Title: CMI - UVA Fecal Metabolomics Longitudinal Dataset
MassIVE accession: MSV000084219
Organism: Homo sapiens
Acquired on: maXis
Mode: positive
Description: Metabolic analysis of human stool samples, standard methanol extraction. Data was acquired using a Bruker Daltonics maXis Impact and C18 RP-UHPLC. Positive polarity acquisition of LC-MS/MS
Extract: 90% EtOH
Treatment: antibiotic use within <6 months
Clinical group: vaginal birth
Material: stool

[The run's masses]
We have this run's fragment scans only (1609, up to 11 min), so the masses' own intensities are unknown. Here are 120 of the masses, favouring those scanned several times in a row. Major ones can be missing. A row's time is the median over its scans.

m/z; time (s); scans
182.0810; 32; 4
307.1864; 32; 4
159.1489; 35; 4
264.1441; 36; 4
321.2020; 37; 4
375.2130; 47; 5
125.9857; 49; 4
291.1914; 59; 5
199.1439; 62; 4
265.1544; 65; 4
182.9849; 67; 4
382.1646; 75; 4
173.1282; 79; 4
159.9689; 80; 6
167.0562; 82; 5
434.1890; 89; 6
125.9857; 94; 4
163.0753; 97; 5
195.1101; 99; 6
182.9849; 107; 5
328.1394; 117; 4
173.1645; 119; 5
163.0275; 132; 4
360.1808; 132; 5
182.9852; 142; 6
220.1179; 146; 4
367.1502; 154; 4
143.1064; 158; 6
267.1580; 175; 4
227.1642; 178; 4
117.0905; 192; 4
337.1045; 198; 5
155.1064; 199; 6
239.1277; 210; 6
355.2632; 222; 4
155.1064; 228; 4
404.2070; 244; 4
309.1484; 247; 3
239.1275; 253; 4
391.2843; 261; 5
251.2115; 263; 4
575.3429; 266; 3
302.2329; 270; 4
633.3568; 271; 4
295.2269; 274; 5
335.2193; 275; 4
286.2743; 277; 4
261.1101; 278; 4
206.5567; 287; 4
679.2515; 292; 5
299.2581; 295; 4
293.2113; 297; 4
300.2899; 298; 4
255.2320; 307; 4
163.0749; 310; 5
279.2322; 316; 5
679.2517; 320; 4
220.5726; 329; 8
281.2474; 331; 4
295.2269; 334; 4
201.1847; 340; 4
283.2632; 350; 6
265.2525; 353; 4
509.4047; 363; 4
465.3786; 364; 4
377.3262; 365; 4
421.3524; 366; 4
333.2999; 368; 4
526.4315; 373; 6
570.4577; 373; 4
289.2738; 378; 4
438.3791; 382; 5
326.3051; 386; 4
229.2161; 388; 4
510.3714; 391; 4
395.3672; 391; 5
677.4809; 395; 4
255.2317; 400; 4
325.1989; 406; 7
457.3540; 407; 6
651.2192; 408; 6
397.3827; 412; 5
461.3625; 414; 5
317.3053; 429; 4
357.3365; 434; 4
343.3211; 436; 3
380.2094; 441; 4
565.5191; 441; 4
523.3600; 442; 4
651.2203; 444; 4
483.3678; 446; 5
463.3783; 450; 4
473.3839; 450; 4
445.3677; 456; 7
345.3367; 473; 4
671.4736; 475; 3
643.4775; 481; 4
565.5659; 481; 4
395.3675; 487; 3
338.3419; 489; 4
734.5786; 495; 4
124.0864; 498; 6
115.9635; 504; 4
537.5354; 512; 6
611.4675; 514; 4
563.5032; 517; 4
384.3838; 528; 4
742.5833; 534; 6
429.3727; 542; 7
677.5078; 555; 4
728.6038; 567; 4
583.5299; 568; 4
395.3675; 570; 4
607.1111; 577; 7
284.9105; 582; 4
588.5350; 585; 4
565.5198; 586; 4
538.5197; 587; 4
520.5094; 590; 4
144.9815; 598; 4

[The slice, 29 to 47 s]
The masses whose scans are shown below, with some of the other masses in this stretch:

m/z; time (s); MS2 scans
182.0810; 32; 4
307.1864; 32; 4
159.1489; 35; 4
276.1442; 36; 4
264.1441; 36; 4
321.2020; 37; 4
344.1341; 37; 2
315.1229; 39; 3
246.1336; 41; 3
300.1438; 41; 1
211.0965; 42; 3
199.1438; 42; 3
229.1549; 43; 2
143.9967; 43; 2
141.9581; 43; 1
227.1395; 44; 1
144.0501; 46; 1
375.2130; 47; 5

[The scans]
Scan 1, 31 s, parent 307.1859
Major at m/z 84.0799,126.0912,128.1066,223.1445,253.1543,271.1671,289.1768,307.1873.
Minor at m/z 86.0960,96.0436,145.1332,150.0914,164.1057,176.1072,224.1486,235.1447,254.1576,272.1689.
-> C13H27N2O6+; most likely C13H26N2O6 as [M+H]+. No structure assigned.

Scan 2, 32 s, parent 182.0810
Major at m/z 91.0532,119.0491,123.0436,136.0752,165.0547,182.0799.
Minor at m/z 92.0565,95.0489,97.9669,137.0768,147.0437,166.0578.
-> Composition C9H12NO3+; not identified further. Class: Carboxylic acids and derivatives.
Peaks: 91.0532 = C7H7+ (loss of C2H5NO3); 95.0489 = C6H7O+ (loss of C3H5NO2); 119.0491 = C8H7O+ (loss of CH5NO2); 123.0436 = C7H7O2+ (loss of C2H5NO); 136.0752 = C8H10NO+ (loss of CH2O2); 147.0437 = C9H7O2+ (loss of H2O + NH3); 165.0547 = C9H9O3+ (loss of NH3); 182.0799 = C9H12NO3+ (precursor)

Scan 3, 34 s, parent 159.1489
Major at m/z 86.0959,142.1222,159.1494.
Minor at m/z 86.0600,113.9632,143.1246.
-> C3:0 Cadaverine, CCC(=O)NCCCCCN; C8H18N2O, [M+H]+. No standard was run. Class: Carboxylic acids and derivatives.
Possible structures for C8H18N2O [M+H]+ (probability): 0.96 C3:0 Cadaverine, CCC(=O)NCCCCCN; 0.04 other
Peaks: 86.0600 = C4H8NO+ (*CNC(=O)CC); 86.0959 = C5H12N+ (*CCCCCN); 142.1222 = C8H16NO+ (loss of NH3); 159.1494 = C8H19N2O+ (precursor)

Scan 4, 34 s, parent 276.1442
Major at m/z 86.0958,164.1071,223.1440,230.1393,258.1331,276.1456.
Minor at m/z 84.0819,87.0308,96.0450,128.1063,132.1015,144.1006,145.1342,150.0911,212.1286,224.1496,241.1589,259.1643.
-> Composition C12H22NO6+; not identified further. A better scan would help confirm this.

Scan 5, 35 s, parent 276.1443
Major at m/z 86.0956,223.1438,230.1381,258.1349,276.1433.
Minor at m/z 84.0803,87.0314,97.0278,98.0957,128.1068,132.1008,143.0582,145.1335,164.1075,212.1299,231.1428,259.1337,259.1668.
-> Composition C12H22NO6+; not identified further. A better scan would help confirm this.

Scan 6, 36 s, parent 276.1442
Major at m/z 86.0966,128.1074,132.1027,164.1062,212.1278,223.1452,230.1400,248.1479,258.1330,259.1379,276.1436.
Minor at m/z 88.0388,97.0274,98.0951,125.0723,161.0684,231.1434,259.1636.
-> Composition C12H22NO6+; not identified further. A better scan would help confirm this.

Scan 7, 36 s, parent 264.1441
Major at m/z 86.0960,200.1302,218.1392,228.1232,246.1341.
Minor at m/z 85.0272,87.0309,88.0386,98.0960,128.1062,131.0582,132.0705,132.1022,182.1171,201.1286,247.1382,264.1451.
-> C11H22NO6+; most likely C11H21NO6 as [M+H]+. No structure assigned.

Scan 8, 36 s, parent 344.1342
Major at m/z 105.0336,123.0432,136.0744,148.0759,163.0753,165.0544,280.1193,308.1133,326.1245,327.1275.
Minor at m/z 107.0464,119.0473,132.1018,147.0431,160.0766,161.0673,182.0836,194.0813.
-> Composition C15H22NO8+; not identified further.

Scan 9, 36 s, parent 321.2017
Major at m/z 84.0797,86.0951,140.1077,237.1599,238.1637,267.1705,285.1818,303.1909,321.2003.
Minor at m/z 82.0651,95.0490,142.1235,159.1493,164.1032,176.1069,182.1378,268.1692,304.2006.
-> C14H29N2O6+; most likely C14H28N2O6 as [M+H]+. No structure assigned.
Possible structures for C14H28N2O6 [M+H]+ (probability): 0.20 CCC(=O)NCCCCCNCC(=O)C(O)C(O)C(O)CO (in silico); 0.80 other
Peaks: 82.0651 = C5H8N+; 84.0797 = C5H10N+; 95.0490 = C6H7O+; 159.1493 = C8H19N2O+ (loss of C6H10O5); 176.1069 = C11H14NO+; 237.1599 = C13H21N2O2+; 267.1705 = C14H23N2O3+ (loss of 3 H2O); 303.1909 = C14H27N2O5+ (loss of H2O); 321.2003 = C14H29N2O6+ (precursor)

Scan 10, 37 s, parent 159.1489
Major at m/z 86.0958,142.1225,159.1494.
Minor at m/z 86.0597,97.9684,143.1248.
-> C3:0 Cadaverine, CCC(=O)NCCCCCN; C8H18N2O, [M+H]+. No standard was run.
Possible structures for C8H18N2O [M+H]+ (probability): 0.97 C3:0 Cadaverine, CCC(=O)NCCCCCN; 0.03 other
Peaks: 86.0597 = C4H8NO+ (*CNC(=O)CC); 86.0958 = C5H12N+ (*CCCCCN); 142.1225 = C8H16NO+ (loss of NH3); 159.1494 = C8H19N2O+ (precursor)

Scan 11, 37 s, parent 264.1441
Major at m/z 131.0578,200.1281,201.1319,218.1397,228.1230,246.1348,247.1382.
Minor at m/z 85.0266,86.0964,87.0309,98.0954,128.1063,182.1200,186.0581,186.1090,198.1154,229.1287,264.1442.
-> Composition C11H22NO6+; not identified further. A better scan would help confirm this.

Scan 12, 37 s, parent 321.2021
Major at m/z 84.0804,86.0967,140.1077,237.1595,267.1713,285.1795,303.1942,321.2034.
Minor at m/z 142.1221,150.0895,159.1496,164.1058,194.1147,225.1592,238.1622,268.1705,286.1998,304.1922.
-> C14H29N2O6+; most likely C14H28N2O6 as [M+H]+. No structure assigned.
Possible structures for C14H28N2O6 [M+H]+ (probability): 0.20 CCC(=O)NCCCCCNCC(=O)C(O)C(O)C(O)CO (in silico); 0.80 other
Peaks: 84.0804 = C5H10N+; 86.0967 = C5H12N+; 142.1221 = C8H16NO+ (loss of C6H13NO5); 159.1496 = C8H19N2O+ (loss of C6H10O5); 164.1058 = C10H14NO+; 225.1592 = C12H21N2O2+; 237.1595 = C13H21N2O2+; 285.1795 = C14H25N2O4+ (loss of 2 H2O); 321.2034 = C14H29N2O6+ (precursor)

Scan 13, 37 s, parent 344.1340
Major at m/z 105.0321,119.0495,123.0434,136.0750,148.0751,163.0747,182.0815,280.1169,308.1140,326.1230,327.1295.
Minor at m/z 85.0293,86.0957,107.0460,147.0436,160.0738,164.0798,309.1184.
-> C15H22NO8+; most likely C15H21NO8 as [M+H]+. No structure assigned. Class: Carboxylic acids and derivatives.
Possible structures for C15H21NO8 [M+H]+ (probability): 0.17 N-(1-deoxy-fructopyranos-1-yl)-tyrosine betaine, O=C(O)C(Cc1ccc(O)cc1)NCC1(O)OCC(O)C(O)C1O; 0.09 N-Fructosyl tyrosine, O=C(O)C(Cc1ccc(O)cc1)NCC1(O)OC(CO)C(O)C1O; 0.74 other
Peaks: 86.0957 = C5H12N+; 119.0495 = C8H7O+; 123.0434 = C7H7O2+; 136.0750 = C8H10NO+; 147.0436 = C9H7O2+ (loss of C6H15NO6); 148.0751 = C9H10NO+ (loss of C6H12O7); 163.0747 = C10H11O2+ (loss of C5H11NO6); 182.0815 = C9H12NO3+ (loss of C6H10O5); 280.1169 = C14H18NO5+ (loss of CH2O2 + H2O); 326.1230 = C15H20NO7+ (loss of H2O); 327.1295 = C15H21NO7+•

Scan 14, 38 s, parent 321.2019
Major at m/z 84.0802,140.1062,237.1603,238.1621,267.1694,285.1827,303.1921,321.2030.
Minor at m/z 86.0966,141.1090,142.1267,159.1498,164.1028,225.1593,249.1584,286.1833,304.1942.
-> Composition C14H29N2O6+; not identified further. A better scan would help confirm this.

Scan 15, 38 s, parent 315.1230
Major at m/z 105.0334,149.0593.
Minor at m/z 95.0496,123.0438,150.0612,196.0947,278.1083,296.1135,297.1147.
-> [M+H]+ of C18H18O5; best candidate, uncertain: Diethylene glycol dibenzoate, O=C(OCCOCCOC(=O)c1ccccc1)c1ccccc1. A better scan would help confirm this.
Possible structures for C18H18O5 [M+H]+ (probability): 0.56 Diethylene glycol dibenzoate, O=C(OCCOCCOC(=O)c1ccccc1)c1ccccc1; 0.06 2,2'-[Oxybis(2,1-ethanediyloxy)]dibenzaldehyde, O=Cc1ccccc1OCCOCCOc1ccccc1C=O; 0.38 other
Peaks: 95.0496 = C6H7O+; 105.0334 = C7H5O+; 123.0438 = C7H7O2+ (loss of C11H12O3); 149.0593 = C9H9O2+ (loss of C9H10O3)

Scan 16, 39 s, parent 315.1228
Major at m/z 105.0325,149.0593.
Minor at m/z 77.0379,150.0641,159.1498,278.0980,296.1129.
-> [M+H]+ of C18H18O5; best candidate, uncertain: Diethylene glycol dibenzoate, O=C(OCCOCCOC(=O)c1ccccc1)c1ccccc1. A better scan would help confirm this.
Possible structures for C18H18O5 [M+H]+ (probability): 0.56 Diethylene glycol dibenzoate, O=C(OCCOCCOC(=O)c1ccccc1)c1ccccc1; 0.06 2,2'-[Oxybis(2,1-ethanediyloxy)]dibenzaldehyde, O=Cc1ccccc1OCCOCCOc1ccccc1C=O; 0.38 other
Peaks: 77.0379 = C6H5+; 105.0325 = C7H5O+; 149.0593 = C9H9O2+ (loss of C9H10O3)

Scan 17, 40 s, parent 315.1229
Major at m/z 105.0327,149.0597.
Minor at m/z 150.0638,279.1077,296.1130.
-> [M+H]+ of C18H18O5; best candidate, uncertain: Diethylene glycol dibenzoate, O=C(OCCOCCOC(=O)c1ccccc1)c1ccccc1. A better scan would help confirm this.
Possible structures for C18H18O5 [M+H]+ (probability): 0.56 Diethylene glycol dibenzoate, O=C(OCCOCCOC(=O)c1ccccc1)c1ccccc1; 0.06 2,2'-[Oxybis(2,1-ethanediyloxy)]dibenzaldehyde, O=Cc1ccccc1OCCOCCOc1ccccc1C=O; 0.38 other
Peaks: 105.0327 = C7H5O+; 149.0597 = C9H9O2+ (loss of C9H10O3)

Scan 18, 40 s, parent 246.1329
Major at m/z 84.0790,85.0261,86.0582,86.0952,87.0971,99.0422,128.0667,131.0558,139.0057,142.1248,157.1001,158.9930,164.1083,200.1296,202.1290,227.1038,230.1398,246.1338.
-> Composition C11H20NO5+; not identified further. A better scan would help confirm this.

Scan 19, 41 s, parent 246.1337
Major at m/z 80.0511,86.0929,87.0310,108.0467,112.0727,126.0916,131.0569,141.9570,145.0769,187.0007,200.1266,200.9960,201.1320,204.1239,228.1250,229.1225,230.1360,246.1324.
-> C11H20NO5+; most likely C11H19NO5 as [M+H]+. No structure assigned.

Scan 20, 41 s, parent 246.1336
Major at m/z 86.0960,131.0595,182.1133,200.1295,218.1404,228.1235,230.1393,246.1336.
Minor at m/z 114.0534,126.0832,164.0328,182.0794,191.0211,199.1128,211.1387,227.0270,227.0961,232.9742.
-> C11H20NO5+; most likely C11H19NO5 as [M+H]+. No structure assigned.

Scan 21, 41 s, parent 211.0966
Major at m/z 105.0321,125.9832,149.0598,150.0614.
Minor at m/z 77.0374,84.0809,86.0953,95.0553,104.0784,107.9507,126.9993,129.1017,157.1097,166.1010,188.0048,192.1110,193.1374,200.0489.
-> Composition C11H15O4+; not identified further. A better scan would help confirm this.

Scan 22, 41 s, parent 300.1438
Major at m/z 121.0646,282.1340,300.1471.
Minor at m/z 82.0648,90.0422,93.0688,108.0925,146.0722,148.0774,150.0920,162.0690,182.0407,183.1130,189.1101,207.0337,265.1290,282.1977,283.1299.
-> Best ion formula, uncertain: C14H22NO6+.

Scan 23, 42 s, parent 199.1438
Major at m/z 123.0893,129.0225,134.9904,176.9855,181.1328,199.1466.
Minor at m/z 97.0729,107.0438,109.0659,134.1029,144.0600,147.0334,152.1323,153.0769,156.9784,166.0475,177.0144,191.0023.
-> Best ion formula, uncertain: C10H19N2O2+. Some main peaks are unassigned, so the spectrum may be mixed.

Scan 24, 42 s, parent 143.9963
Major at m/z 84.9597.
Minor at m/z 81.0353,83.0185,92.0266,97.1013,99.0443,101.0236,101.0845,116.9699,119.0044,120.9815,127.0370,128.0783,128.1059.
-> Probably not a sample metabolite as such: calcium adduct ion, CaC3H6NO3+. A better scan would help confirm this.

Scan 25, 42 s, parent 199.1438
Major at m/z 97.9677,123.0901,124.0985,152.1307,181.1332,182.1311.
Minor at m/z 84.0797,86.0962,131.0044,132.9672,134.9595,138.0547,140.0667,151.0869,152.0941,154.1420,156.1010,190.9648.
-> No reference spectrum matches. No confident formula. Losses from the precursor: H2O to 181.1332. Small ions: 156.1010 C8H14NO2+, 86.0962 C5H12N+.

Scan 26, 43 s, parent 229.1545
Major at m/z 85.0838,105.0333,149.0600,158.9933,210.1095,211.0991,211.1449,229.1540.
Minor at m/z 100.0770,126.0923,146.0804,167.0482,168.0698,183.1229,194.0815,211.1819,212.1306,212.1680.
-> Best ion formula, uncertain: C11H21N2O3+. Another ion of the same compound would help confirm this.

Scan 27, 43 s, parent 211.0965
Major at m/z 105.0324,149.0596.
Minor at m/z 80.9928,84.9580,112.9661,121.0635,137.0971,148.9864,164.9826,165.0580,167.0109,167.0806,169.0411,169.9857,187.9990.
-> C11H15O4+; most likely C11H14O4 as [M+H]+. No structure assigned.
Peaks: 105.0324 = C7H5O+ (loss of C4H10O3); 121.0635 = C8H9O+ (loss of C3H6O3); 149.0596 = C9H9O2+ (loss of C2H6O2)

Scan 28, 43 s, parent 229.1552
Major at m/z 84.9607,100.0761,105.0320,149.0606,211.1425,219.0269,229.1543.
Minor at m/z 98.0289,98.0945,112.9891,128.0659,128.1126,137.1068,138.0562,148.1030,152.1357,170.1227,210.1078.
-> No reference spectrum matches. No confident formula. Small ions: 137.1068 C8H13N2+.

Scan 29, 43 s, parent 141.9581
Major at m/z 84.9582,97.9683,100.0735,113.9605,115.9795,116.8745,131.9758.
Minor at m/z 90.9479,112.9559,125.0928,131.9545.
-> Likely inorganic or metal-containing ion.

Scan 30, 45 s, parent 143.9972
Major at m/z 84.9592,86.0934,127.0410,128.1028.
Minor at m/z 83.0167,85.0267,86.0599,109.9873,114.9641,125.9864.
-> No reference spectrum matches. No confident formula. Losses from the precursor: H2O to 125.9864.

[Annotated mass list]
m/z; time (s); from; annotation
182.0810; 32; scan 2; C9H12NO3+
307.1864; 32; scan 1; probably C13H26N2O6 [M+H]+
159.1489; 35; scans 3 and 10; C3:0 Cadaverine, C8H18N2O [M+H]+
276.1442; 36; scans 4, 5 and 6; probably C12H22NO6+
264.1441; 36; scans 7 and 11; probably C11H21NO6 [M+H]+
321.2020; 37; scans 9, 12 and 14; probably C14H28N2O6 [M+H]+
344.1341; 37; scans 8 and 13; probably C15H21NO8 [M+H]+
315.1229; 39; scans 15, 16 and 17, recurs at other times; tentatively Diethylene glycol dibenzoate, C18H18O5 [M+H]+, usually a lab contaminant (perhaps background, or a peak's tail)
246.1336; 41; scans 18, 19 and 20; probably C11H19NO5 [M+H]+
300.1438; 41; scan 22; tentatively C14H22NO6+
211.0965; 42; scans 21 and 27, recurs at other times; probably C11H14O4 [M+H]+ (perhaps background, or a peak's tail)
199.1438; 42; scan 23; tentatively C10H19N2O2+ (the spectrum may be mixed)
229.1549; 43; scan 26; tentatively C11H21N2O3+
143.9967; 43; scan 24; probably a calcium adduct ion
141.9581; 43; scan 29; probably an inorganic or metal-containing ion
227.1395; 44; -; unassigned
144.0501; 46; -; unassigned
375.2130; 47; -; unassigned